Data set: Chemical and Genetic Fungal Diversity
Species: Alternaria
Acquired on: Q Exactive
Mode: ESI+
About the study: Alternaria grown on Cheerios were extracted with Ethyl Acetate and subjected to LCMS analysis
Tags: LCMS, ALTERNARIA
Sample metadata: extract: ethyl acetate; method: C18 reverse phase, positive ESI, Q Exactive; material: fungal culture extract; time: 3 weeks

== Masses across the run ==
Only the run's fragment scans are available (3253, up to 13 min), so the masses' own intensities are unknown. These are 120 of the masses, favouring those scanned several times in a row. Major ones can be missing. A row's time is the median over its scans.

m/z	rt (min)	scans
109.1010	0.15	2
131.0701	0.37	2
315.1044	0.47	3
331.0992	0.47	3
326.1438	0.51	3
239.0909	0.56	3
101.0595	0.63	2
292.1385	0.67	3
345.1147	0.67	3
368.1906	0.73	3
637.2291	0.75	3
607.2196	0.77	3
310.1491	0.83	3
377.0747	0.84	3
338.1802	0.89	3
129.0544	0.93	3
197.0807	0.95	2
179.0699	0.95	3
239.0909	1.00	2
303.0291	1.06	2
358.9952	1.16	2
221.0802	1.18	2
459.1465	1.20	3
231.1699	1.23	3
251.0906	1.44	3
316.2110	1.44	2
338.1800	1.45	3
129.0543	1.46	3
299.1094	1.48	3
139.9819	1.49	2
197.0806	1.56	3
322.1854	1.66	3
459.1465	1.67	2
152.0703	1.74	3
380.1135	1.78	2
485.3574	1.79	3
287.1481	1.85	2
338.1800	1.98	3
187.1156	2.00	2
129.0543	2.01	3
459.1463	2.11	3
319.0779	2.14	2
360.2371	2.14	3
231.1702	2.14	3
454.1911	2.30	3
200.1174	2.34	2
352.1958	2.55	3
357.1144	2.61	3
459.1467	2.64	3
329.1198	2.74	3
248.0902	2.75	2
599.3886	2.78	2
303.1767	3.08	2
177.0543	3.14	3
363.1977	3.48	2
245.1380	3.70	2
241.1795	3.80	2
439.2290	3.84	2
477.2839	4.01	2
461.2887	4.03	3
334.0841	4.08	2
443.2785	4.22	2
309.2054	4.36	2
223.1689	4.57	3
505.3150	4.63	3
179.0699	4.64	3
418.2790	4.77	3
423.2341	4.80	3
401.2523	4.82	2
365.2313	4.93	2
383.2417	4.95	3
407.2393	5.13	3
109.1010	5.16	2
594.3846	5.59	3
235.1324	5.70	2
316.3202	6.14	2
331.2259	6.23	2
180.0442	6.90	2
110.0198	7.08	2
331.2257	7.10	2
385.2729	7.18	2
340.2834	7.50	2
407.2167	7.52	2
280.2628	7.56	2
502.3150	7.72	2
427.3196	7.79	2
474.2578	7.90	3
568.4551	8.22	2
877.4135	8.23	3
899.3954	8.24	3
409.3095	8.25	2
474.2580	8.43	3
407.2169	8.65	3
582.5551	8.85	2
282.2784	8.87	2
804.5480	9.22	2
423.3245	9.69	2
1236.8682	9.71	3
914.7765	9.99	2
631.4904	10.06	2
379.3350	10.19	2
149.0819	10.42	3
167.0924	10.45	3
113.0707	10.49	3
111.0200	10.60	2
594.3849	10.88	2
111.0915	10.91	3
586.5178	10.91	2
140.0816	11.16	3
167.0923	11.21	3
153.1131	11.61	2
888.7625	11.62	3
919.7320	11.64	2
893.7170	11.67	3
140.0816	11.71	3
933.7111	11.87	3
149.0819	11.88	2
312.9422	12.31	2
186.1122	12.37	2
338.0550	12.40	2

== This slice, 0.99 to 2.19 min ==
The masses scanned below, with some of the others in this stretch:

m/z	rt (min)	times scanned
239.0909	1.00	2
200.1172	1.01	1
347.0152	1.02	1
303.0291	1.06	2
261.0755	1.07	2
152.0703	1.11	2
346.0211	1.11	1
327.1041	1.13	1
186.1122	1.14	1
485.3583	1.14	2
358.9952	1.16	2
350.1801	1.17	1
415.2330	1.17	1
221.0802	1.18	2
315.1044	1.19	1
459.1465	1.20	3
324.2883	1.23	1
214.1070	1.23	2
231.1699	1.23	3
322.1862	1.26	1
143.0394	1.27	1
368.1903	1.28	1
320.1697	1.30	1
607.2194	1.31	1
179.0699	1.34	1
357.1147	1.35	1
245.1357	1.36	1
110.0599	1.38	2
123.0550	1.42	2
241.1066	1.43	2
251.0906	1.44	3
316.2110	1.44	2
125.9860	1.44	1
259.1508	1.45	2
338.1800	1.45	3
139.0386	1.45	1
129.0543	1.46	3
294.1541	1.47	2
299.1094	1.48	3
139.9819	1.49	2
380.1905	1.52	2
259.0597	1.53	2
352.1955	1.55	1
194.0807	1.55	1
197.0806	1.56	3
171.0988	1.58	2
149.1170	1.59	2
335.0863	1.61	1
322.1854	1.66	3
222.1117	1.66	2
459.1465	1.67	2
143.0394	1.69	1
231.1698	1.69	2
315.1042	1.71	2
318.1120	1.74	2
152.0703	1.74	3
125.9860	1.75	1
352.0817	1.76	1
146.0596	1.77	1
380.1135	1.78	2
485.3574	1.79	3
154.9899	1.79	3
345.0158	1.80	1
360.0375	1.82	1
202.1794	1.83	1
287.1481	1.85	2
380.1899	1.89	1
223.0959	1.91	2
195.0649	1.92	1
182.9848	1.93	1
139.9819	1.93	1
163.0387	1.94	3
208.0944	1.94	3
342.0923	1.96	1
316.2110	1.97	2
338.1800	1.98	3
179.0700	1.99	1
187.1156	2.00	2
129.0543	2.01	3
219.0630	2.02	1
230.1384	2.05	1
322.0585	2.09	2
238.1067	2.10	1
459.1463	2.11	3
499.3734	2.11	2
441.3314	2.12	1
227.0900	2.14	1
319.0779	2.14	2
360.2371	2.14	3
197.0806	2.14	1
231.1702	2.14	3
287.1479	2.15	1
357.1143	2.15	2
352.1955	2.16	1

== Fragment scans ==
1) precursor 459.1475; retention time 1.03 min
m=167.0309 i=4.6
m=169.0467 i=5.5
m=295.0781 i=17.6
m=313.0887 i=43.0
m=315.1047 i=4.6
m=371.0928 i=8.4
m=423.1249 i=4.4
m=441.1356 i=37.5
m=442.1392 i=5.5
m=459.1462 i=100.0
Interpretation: Likely formula C18H28O12 ([M+Na]+, ion C18H28NaO12+).
Peaks:
- 459.1462 precursor
- 441.1356 C18H26NaO11+
- 371.0928 C14H20NaO10+
- 315.1047 C12H20NaO8+
- 313.0887 C12H18NaO8+
- 295.0781 C12H16NaO7+
- 169.0467 C6H10NaO4+
- 167.0309 C6H8NaO4+

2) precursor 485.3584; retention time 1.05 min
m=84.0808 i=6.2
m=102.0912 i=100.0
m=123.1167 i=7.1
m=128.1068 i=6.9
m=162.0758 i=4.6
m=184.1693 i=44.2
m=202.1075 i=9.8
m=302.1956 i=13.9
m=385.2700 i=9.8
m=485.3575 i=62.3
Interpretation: Likely formula C26H48N2O6 ([M+H]+, ion C26H49N2O6+).
Structure candidates for C26H48N2O6 [M+H]+, most likely first:
- CC1(C)CC(OC(=O)CCC(=O)OC2CC(C)(C)N(CCO)C(C)(C)C2)CC(C)(C)N1CCO, p=49%
- CCON1C(C)(C)CC(OC(=O)CCC(=O)OC2CC(C)(C)N(OCC)C(C)(C)C2)CC1(C)C, p=5%
- other, p=46%
Peaks:
- 485.3575 precursor
- 385.2700 C20H37N2O5+
- 302.1956 C15H28NO5+
- 202.1075 C9H16NO4+
- 184.1693 C11H22NO+
- 162.0758 C6H12NO4+
- 128.1068 C7H14NO+
- 123.1167 C9H15+
- 102.0912 C5H12NO+
- 84.0808 C5H10N+

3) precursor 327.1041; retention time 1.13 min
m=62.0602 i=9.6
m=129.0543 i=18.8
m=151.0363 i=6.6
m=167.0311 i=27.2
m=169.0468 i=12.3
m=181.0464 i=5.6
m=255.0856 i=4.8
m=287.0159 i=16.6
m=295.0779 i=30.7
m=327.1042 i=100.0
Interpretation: Ion formula probably C13H20NaO8+.
Peaks:
- 327.1042 precursor
- 295.0779 C12H16NaO7+
- 255.0856 C12H15O6+
- 181.0464 C7H10NaO4+
- 169.0468 C6H10NaO4+
- 167.0311 C6H8NaO4+
- 151.0363 C6H8NaO3+
- 129.0543 C6H9O3+

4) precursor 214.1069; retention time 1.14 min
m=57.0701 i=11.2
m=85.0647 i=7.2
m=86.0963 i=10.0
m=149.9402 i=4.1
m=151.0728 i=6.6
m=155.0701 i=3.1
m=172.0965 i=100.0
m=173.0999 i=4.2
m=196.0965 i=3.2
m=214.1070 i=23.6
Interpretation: Ion formula C10H16NO4+; adduct and structure open.
Peaks:
- 214.1070 precursor
- 172.0965 C8H14NO3+
- 86.0963 C5H12N+
- 85.0647 C5H9O+
- 57.0701 C4H9+

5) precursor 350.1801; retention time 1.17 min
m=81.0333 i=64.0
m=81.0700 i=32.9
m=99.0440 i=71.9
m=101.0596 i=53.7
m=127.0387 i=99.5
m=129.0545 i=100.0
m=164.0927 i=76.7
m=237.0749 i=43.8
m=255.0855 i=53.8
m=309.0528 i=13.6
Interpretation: Ion formula probably C15H28NO8+.
Peaks:
- 255.0855 C12H15O6+
- 237.0749 C12H13O5+
- 129.0545 C6H9O3+
- 127.0387 C6H7O3+
- 101.0596 C5H9O2+
- 99.0440 C5H7O2+
- 81.0700 C6H9+
- 81.0333 C5H5O+

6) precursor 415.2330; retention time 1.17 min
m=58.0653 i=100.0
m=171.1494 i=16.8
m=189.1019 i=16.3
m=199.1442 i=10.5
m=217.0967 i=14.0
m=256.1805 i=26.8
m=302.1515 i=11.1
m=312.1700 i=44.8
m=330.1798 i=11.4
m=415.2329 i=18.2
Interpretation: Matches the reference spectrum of Tentoxin. Formula C22H30N4O4, ion [M+H]+, structure CC(C)CC1NC(=O)C(C)N(C)C(=O)CNC(=O)C(=Cc2ccccc2)N(C)C1=O. Isomers are not excluded. Class: Carboxylic acids and derivatives.
Peaks:
- 415.2329 precursor
- 330.1798 C18H24N3O3+
- 312.1700 C18H22N3O2+
- 256.1805 C16H22N3+
- 217.0967 C12H13N2O2+
- 199.1442 C10H19N2O2+
- 189.1019 C11H13N2O+
- 171.1494 C9H19N2O+
- 58.0653 C3H8N+

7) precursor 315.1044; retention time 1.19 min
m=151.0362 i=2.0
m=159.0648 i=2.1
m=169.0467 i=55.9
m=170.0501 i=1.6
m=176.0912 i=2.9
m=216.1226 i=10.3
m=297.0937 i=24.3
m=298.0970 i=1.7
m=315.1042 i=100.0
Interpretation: Ion formula C12H20NaO8+; adduct and structure open.
Peaks:
- 315.1042 precursor
- 297.0937 C12H18NaO7+
- 169.0467 C6H10NaO4+

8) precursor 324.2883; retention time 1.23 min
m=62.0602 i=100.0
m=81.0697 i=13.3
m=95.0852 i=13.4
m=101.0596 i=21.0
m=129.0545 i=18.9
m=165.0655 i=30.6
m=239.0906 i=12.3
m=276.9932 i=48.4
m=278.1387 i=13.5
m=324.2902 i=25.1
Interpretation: N-acylethanolamine; NAE 18:2; C20H37NO2; [M+H]+. Double-bond position and branching are not determined.
Peaks:
- 324.2902 precursor
- 101.0596 C5H9O2+
- 95.0852 C7H11+
- 81.0697 C6H9+
- 62.0602 C2H8NO+

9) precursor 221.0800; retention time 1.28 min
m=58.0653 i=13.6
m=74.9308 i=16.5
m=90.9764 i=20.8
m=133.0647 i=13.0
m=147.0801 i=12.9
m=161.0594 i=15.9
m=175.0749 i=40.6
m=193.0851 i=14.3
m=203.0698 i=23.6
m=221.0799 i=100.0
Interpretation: Ion formula C12H13O4+; adduct and structure open.
Peaks:
- 221.0799 precursor
- 203.0698 C12H11O3+
- 193.0851 C11H13O3+
- 175.0749 C11H11O2+
- 161.0594 C10H9O2+
- 147.0801 C10H11O+
- 133.0647 C9H9O+

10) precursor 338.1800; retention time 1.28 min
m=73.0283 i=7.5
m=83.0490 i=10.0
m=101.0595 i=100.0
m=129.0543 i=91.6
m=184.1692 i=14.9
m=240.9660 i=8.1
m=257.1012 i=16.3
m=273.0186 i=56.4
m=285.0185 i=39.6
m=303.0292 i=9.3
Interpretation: Likely formula C14H24O8 ([M+NH4]+, ion C14H28NO8+).
Peaks:
- 257.1012 C12H17O6+
- 184.1692 C11H22NO+
- 129.0543 C6H9O3+
- 101.0595 C5H9O2+
- 83.0490 C5H7O+
- 73.0283 C3H5O2+

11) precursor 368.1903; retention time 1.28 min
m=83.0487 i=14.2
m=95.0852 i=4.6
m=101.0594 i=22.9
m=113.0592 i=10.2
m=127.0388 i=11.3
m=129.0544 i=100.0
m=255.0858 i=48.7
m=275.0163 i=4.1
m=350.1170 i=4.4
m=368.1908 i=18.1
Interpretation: By mass alone: 129.0544 C6H9O3+, 127.0388 C6H7O3+, 113.0592 C6H9O2+, 101.0594 C5H9O2+, 83.0487 C5H7O+. Formula: undetermined. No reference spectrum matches.

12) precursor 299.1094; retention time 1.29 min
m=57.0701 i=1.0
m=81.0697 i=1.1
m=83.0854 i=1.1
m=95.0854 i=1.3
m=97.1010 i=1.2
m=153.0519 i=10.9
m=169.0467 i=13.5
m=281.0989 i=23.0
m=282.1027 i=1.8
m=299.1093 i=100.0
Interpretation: Likely formula C12H20O7 ([M+Na]+, ion C12H20NaO7+).
Peaks:
- 299.1093 precursor
- 281.0989 C12H18NaO6+
- 169.0467 C6H10NaO4+
- 153.0519 C6H10NaO3+
- 97.1010 C7H13+
- 95.0854 C7H11+
- 83.0854 C6H11+
- 81.0697 C6H9+
- 57.0701 C4H9+

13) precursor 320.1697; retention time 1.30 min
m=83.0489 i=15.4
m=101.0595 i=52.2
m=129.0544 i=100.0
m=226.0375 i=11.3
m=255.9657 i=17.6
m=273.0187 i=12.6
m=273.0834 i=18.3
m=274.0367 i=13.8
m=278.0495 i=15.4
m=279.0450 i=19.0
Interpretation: Ion formula C14H26NO7+; adduct and structure open. Another ion of the same compound would help confirm this.
Peaks:
- 129.0544 C6H9O3+
- 101.0595 C5H9O2+
- 83.0489 C5H7O+

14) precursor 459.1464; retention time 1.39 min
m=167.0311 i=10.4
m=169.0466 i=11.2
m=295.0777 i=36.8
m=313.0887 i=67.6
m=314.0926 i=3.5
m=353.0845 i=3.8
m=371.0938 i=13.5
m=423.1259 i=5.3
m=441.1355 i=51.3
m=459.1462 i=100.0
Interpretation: Likely formula C18H28O12 ([M+Na]+, ion C18H28NaO12+).
Peaks:
- 459.1462 precursor
- 441.1355 C18H26NaO11+
- 371.0938 C14H20NaO10+
- 353.0845 C14H18NaO9+
- 313.0887 C12H18NaO8+
- 295.0777 C12H16NaO7+
- 169.0466 C6H10NaO4+
- 167.0311 C6H8NaO4+

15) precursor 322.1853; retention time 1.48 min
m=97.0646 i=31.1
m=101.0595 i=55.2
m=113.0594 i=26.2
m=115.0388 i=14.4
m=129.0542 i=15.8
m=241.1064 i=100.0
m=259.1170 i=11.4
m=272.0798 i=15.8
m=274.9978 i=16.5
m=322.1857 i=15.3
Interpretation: Ion formula probably C14H28NO7+. Another ion of the same compound would help confirm this.
Peaks:
- 322.1857 precursor
- 259.1170 C12H19O6+
- 241.1064 C12H17O5+
- 129.0542 C6H9O3+
- 115.0388 C5H7O3+
- 113.0594 C6H9O2+
- 101.0595 C5H9O2+
- 97.0646 C6H9O+

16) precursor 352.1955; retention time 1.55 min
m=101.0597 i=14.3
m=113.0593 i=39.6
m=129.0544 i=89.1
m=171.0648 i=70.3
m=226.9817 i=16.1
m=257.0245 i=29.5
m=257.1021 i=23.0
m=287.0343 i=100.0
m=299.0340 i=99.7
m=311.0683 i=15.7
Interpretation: By mass alone: 129.0544 C6H9O3+, 113.0593 C6H9O2+, 101.0597 C5H9O2+. Formula: undetermined. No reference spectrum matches.

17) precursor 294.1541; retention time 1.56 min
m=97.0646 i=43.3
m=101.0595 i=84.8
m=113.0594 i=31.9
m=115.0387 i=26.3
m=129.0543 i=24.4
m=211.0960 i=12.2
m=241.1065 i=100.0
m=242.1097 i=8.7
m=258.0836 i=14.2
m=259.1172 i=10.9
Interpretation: This mass peaks at the same time as that of scan 12, and together they fit one molecule, C12H20O7, as [M+Na]+ there and [M+NH4]+ here. The ion is then C12H24NO7+.
Peaks:
- 259.1172 C12H19O6+
- 241.1065 C12H17O5+
- 211.0960 C11H15O4+
- 129.0543 C6H9O3+
- 115.0387 C5H7O3+
- 113.0594 C6H9O2+
- 101.0595 C5H9O2+
- 97.0646 C6H9O+

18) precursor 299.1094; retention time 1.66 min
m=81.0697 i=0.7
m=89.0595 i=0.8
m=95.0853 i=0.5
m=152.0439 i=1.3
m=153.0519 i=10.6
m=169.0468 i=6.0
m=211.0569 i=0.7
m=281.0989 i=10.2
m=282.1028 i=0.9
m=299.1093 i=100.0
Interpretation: Likely formula C12H20O7 ([M+Na]+, ion C12H20NaO7+).
Peaks:
- 299.1093 precursor
- 281.0989 C12H18NaO6+
- 211.0569 C8H12NaO5+
- 169.0468 C6H10NaO4+
- 153.0519 C6H10NaO3+
- 95.0853 C7H11+
- 89.0595 C4H9O2+
- 81.0697 C6H9+

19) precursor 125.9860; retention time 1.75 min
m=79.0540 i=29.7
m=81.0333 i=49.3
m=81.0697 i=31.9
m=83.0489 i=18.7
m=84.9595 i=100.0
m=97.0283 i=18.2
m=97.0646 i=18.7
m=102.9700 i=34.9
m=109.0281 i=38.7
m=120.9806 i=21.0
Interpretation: Formula: undetermined. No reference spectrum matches.

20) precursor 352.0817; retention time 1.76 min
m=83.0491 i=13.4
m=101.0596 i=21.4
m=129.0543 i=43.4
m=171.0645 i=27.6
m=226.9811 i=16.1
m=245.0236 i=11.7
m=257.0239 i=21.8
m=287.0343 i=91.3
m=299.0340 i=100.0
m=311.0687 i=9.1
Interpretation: [M+NH4]+ of C13H16Cl2N2O4; best candidate, uncertain: CC(=O)Nc1ccc(C(O)C(CO)NC(=O)C(Cl)Cl)cc1. Likely class: Benzene and substituted derivatives.
Structure candidates for C13H16Cl2N2O4 [M+NH4]+, most likely first:
- CC(=O)Nc1ccc(C(O)C(CO)NC(=O)C(Cl)Cl)cc1, p=62%
- CC(=O)Nc1cccc(C(O)C(CO)NC(=O)C(Cl)Cl)c1 (in silico), p=3%
- other, p=35%
Peaks:
- 299.0340 C13H13Cl2N2O2+
- 287.0343 C12H13Cl2N2O2+
- 257.0239 C11H11Cl2N2O+
- 245.0236 C10H11Cl2N2O+
- 171.0645 C8H11O4+
- 129.0543 C6H9O3+
- 101.0596 C5H9O2+
- 83.0491 C5H7O+

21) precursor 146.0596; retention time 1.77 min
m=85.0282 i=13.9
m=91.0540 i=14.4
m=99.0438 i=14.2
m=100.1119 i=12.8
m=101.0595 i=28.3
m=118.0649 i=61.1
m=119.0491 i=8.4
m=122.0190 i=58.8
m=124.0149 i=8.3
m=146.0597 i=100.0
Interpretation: Ion formula probably C9H8NO+.

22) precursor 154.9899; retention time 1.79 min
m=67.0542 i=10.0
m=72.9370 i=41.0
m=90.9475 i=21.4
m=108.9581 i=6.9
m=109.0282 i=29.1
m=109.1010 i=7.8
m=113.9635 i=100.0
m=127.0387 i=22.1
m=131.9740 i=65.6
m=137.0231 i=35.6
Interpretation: Reads as iron adduct ion (FeC4H7N2O+).

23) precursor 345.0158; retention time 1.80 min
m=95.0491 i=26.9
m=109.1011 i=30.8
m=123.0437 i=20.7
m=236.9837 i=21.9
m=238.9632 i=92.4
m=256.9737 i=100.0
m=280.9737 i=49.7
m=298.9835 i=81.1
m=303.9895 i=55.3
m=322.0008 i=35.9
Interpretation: Likely inorganic or metal-containing ion.

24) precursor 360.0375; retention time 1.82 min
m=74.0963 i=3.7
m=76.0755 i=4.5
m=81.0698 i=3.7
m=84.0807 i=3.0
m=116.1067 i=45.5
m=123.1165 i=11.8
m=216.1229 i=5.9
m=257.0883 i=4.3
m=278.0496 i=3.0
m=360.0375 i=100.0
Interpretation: By mass alone: 123.1165 C9H15+, 116.1067 C6H14NO+, 84.0807 C5H10N+, 81.0698 C6H9+, 76.0755 C3H10NO+, 74.0963 C4H12N+. Formula: undetermined. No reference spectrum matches.

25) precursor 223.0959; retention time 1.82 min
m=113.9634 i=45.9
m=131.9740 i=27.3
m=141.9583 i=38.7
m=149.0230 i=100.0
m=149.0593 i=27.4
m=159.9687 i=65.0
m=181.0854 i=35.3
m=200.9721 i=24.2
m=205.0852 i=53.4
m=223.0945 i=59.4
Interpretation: Precursor loses H2O to 205.0852, C2H2O to 181.0854. Formula: undetermined. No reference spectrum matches.

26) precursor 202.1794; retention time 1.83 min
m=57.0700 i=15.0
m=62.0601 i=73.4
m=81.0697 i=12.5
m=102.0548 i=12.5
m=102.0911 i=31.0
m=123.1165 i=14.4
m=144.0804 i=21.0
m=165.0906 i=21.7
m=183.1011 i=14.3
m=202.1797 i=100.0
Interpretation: Likely formula C11H23NO2 ([M+H]+, ion C11H24NO2+). This scan alone may not settle the call.
Structure candidates for C11H23NO2 [M+H]+, most likely first:
- N-(2-hydroxyethyl)nonanamide, CCCCCCCCC(=O)NCCO, p=17%
- 4-Hydroxy-1-(2-hydroxyethyl)-2,2,6,6-tetramethylpiperidine, CC1(C)CC(O)CC(C)(C)N1CCO, p=4%
- other, p=79%
Peaks:
- 202.1797 precursor
- 123.1165 C9H15+
- 102.0911 C5H12NO+
- 102.0548 C4H8NO2+
- 81.0697 C6H9+
- 62.0601 C2H8NO+
- 57.0700 C4H9+

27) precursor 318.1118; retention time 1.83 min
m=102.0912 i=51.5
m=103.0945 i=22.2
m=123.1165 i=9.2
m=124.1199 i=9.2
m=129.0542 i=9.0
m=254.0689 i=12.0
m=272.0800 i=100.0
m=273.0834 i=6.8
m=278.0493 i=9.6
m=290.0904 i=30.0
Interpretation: By mass alone: 129.0542 C6H9O3+, 123.1165 C9H15+, 102.0912 C5H12NO+. Formula: undetermined. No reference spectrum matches.

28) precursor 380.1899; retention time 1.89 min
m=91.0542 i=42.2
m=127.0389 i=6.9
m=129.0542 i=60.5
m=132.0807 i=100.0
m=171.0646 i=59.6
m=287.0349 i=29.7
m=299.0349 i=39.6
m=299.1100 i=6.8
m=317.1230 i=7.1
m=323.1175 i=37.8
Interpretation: By mass alone: 132.0807 C9H10N+, 129.0542 C6H9O3+, 127.0389 C6H7O3+, 91.0542 C7H7+. Often a marker: 91.0542 (benzyl or tropylium); isomers are possible. Formula: undetermined. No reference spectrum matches.

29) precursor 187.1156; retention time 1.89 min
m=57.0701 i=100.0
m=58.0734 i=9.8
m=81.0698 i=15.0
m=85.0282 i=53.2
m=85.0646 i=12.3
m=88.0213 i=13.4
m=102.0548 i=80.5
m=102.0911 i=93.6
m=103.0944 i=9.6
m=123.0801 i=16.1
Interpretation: Ion formula C9H16NO3+; adduct and structure open. The selected precursor is its M+1 isotope peak.

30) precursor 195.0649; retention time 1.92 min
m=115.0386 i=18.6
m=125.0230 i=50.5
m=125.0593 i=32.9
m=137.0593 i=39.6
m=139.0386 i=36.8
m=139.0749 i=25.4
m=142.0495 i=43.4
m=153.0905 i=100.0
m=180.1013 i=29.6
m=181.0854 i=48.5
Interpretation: Likely formula C10H10O4 ([M+H]+, ion C10H11O4+).
Peaks:
- 139.0749 C8H11O2+
- 139.0386 C7H7O3+
- 137.0593 C8H9O2+
- 125.0593 C7H9O2+
- 125.0230 C6H5O3+
- 115.0386 C5H7O3+

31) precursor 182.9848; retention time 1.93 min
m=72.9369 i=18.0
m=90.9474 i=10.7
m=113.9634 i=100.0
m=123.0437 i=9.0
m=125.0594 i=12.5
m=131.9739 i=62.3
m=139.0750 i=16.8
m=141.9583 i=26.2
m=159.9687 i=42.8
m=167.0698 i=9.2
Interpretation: Reads as iron adduct ion (FeC5H7N2O2+). This scan alone may not settle the call.

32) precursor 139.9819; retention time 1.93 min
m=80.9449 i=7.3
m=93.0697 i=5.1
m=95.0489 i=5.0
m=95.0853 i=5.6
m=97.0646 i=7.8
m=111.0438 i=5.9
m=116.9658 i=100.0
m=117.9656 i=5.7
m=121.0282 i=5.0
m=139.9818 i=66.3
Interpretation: Formula: undetermined. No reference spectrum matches.

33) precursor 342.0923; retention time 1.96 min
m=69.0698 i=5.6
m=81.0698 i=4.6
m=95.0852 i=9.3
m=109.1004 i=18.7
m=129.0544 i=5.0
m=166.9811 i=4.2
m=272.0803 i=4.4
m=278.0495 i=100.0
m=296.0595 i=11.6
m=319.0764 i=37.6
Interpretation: By mass alone: 129.0544 C6H9O3+, 109.1004 C8H13+, 95.0852 C7H11+, 69.0698 C5H9+. Formula: undetermined. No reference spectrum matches.

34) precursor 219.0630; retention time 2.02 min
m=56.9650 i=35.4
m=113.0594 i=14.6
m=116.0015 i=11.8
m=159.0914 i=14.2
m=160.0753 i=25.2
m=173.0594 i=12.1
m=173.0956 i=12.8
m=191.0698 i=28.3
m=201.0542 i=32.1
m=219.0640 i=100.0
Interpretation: By mass alone: 113.0594 C6H9O2+. Formula: undetermined. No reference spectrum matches.

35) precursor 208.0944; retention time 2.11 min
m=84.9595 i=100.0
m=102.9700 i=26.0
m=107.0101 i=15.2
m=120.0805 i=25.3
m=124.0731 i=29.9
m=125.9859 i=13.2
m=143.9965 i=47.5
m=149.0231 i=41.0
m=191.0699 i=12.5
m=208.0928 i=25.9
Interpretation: Ion formula probably C9H15NNaO3+. Another ion of the same compound would help confirm this. Much of the strong signal is not assigned to this ion.

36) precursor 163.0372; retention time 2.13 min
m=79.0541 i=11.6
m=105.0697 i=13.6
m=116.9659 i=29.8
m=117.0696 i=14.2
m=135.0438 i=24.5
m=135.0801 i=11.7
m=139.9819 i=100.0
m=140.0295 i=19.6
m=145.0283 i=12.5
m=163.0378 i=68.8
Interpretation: By mass alone: 79.0541 C6H7+. Formula: undetermined. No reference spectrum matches.

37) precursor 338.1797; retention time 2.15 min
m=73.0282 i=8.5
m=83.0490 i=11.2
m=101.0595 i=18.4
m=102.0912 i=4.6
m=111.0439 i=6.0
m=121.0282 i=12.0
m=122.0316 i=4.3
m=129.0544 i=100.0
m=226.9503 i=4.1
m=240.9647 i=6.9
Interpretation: Likely formula C14H24O8 ([M+NH4]+, ion C14H28NO8+).
Peaks:
- 129.0544 C6H9O3+
- 121.0282 C7H5O2+
- 111.0439 C6H7O2+
- 101.0595 C5H9O2+
- 83.0490 C5H7O+
- 73.0282 C3H5O2+

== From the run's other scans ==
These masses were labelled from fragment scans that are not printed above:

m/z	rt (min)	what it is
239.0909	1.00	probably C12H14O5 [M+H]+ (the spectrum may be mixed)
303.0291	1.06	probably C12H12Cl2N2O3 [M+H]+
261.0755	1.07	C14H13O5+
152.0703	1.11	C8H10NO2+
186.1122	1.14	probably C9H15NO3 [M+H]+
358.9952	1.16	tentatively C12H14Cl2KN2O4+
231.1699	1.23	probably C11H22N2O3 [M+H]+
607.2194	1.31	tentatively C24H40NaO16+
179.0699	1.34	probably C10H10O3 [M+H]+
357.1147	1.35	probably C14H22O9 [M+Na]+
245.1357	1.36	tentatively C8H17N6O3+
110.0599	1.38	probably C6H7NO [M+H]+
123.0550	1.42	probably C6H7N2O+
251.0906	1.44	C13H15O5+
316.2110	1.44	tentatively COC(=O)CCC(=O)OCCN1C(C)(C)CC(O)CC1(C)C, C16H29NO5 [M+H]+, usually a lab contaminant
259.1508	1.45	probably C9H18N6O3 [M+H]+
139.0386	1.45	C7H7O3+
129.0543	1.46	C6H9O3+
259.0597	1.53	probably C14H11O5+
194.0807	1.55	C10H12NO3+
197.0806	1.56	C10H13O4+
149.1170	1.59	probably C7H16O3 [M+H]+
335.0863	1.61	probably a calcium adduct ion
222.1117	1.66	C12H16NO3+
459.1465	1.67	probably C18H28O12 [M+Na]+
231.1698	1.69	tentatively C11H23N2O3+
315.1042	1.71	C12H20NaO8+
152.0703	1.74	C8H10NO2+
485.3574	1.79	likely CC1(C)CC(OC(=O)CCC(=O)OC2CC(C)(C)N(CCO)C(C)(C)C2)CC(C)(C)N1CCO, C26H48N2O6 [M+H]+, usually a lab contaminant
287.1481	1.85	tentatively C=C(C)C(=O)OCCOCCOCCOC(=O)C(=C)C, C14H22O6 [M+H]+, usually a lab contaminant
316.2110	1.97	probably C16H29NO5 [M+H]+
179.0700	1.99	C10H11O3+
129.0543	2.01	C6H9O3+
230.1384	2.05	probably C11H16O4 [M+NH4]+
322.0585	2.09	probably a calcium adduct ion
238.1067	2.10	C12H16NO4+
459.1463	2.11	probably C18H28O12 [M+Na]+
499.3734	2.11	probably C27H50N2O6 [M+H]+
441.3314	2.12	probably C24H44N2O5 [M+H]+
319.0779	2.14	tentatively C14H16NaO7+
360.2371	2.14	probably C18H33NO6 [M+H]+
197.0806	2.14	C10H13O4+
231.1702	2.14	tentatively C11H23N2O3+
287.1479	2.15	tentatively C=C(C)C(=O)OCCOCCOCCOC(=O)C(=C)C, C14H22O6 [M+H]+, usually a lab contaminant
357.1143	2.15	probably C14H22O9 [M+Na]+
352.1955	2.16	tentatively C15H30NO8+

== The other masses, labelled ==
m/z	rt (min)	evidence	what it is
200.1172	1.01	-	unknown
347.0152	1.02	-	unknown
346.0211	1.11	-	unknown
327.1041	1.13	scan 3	tentatively C13H20NaO8+
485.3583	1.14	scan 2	probably C26H48N2O6 [M+H]+
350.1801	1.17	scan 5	tentatively C15H28NO8+
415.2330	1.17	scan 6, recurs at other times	putatively Tentoxin or an isomer, C22H30N4O4 [M+H]+ (perhaps background, or a peak's tail)
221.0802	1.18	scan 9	C12H13O4+
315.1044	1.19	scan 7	C12H20NaO8+
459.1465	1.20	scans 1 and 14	probably C18H28O12 [M+Na]+
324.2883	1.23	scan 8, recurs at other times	NAE 18:2, C20H37NO2 [M+H]+ (perhaps background, or a peak's tail)
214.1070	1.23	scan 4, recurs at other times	C10H16NO4+ (perhaps background, or a peak's tail)
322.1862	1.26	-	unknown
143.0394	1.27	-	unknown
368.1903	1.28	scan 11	unknown
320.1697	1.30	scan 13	probably C14H26NO7+
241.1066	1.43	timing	probably [M+H-2H2O]+ of the molecule that gives 294.1541 (C12H20O7)
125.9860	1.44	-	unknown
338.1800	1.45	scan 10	probably C14H24O8 [M+NH4]+
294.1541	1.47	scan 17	probably C12H20O7 [M+NH4]+
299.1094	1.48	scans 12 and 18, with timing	probably [M+Na]+ of the molecule that gives 294.1541 (C12H20O7)
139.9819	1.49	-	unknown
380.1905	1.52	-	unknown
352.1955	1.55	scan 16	unknown
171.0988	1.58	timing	probably [M+Na]+ of the molecule that gives 149.1170 (C7H16O3)
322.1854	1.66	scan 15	tentatively C14H28NO7+
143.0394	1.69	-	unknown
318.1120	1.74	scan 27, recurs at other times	unknown (perhaps background, or a peak's tail)
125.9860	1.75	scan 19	unknown
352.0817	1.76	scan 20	tentatively CC(=O)Nc1ccc(C(O)C(CO)NC(=O)C(Cl)Cl)cc1, C13H16Cl2N2O4 [M+NH4]+
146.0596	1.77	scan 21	tentatively C9H8NO+
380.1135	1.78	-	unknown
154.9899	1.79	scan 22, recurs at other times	probably an iron adduct ion (perhaps background, or a peak's tail)
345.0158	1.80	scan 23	probably an inorganic or metal-containing ion
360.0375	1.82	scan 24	unknown
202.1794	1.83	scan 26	probably C11H23NO2 [M+H]+
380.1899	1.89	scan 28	unknown
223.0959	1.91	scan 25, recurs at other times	unknown (perhaps background, or a peak's tail)
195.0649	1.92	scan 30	probably C10H10O4 [M+H]+
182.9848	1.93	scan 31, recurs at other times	probably an iron adduct ion (perhaps background, or a peak's tail)
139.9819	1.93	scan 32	unknown
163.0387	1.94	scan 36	unknown
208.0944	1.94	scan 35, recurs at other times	tentatively C9H15NNaO3+ (the spectrum may be mixed) (perhaps background, or a peak's tail)
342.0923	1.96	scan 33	unknown
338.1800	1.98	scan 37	probably C14H24O8 [M+NH4]+
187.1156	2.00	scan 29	perhaps an isotope peak of C9H16NO3+
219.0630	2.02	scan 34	unknown
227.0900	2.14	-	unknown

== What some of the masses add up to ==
- At 1.47 min, 3 masses probably come from one molecule, C12H20O7: 294.1541 [M+NH4]+, 299.1094 [M+Na]+ and 241.1066 [M+H-2H2O]+.
- At 1.59 min, 2 masses probably come from one molecule, C7H16O3: 149.1170 [M+H]+ and 171.0988 [M+Na]+.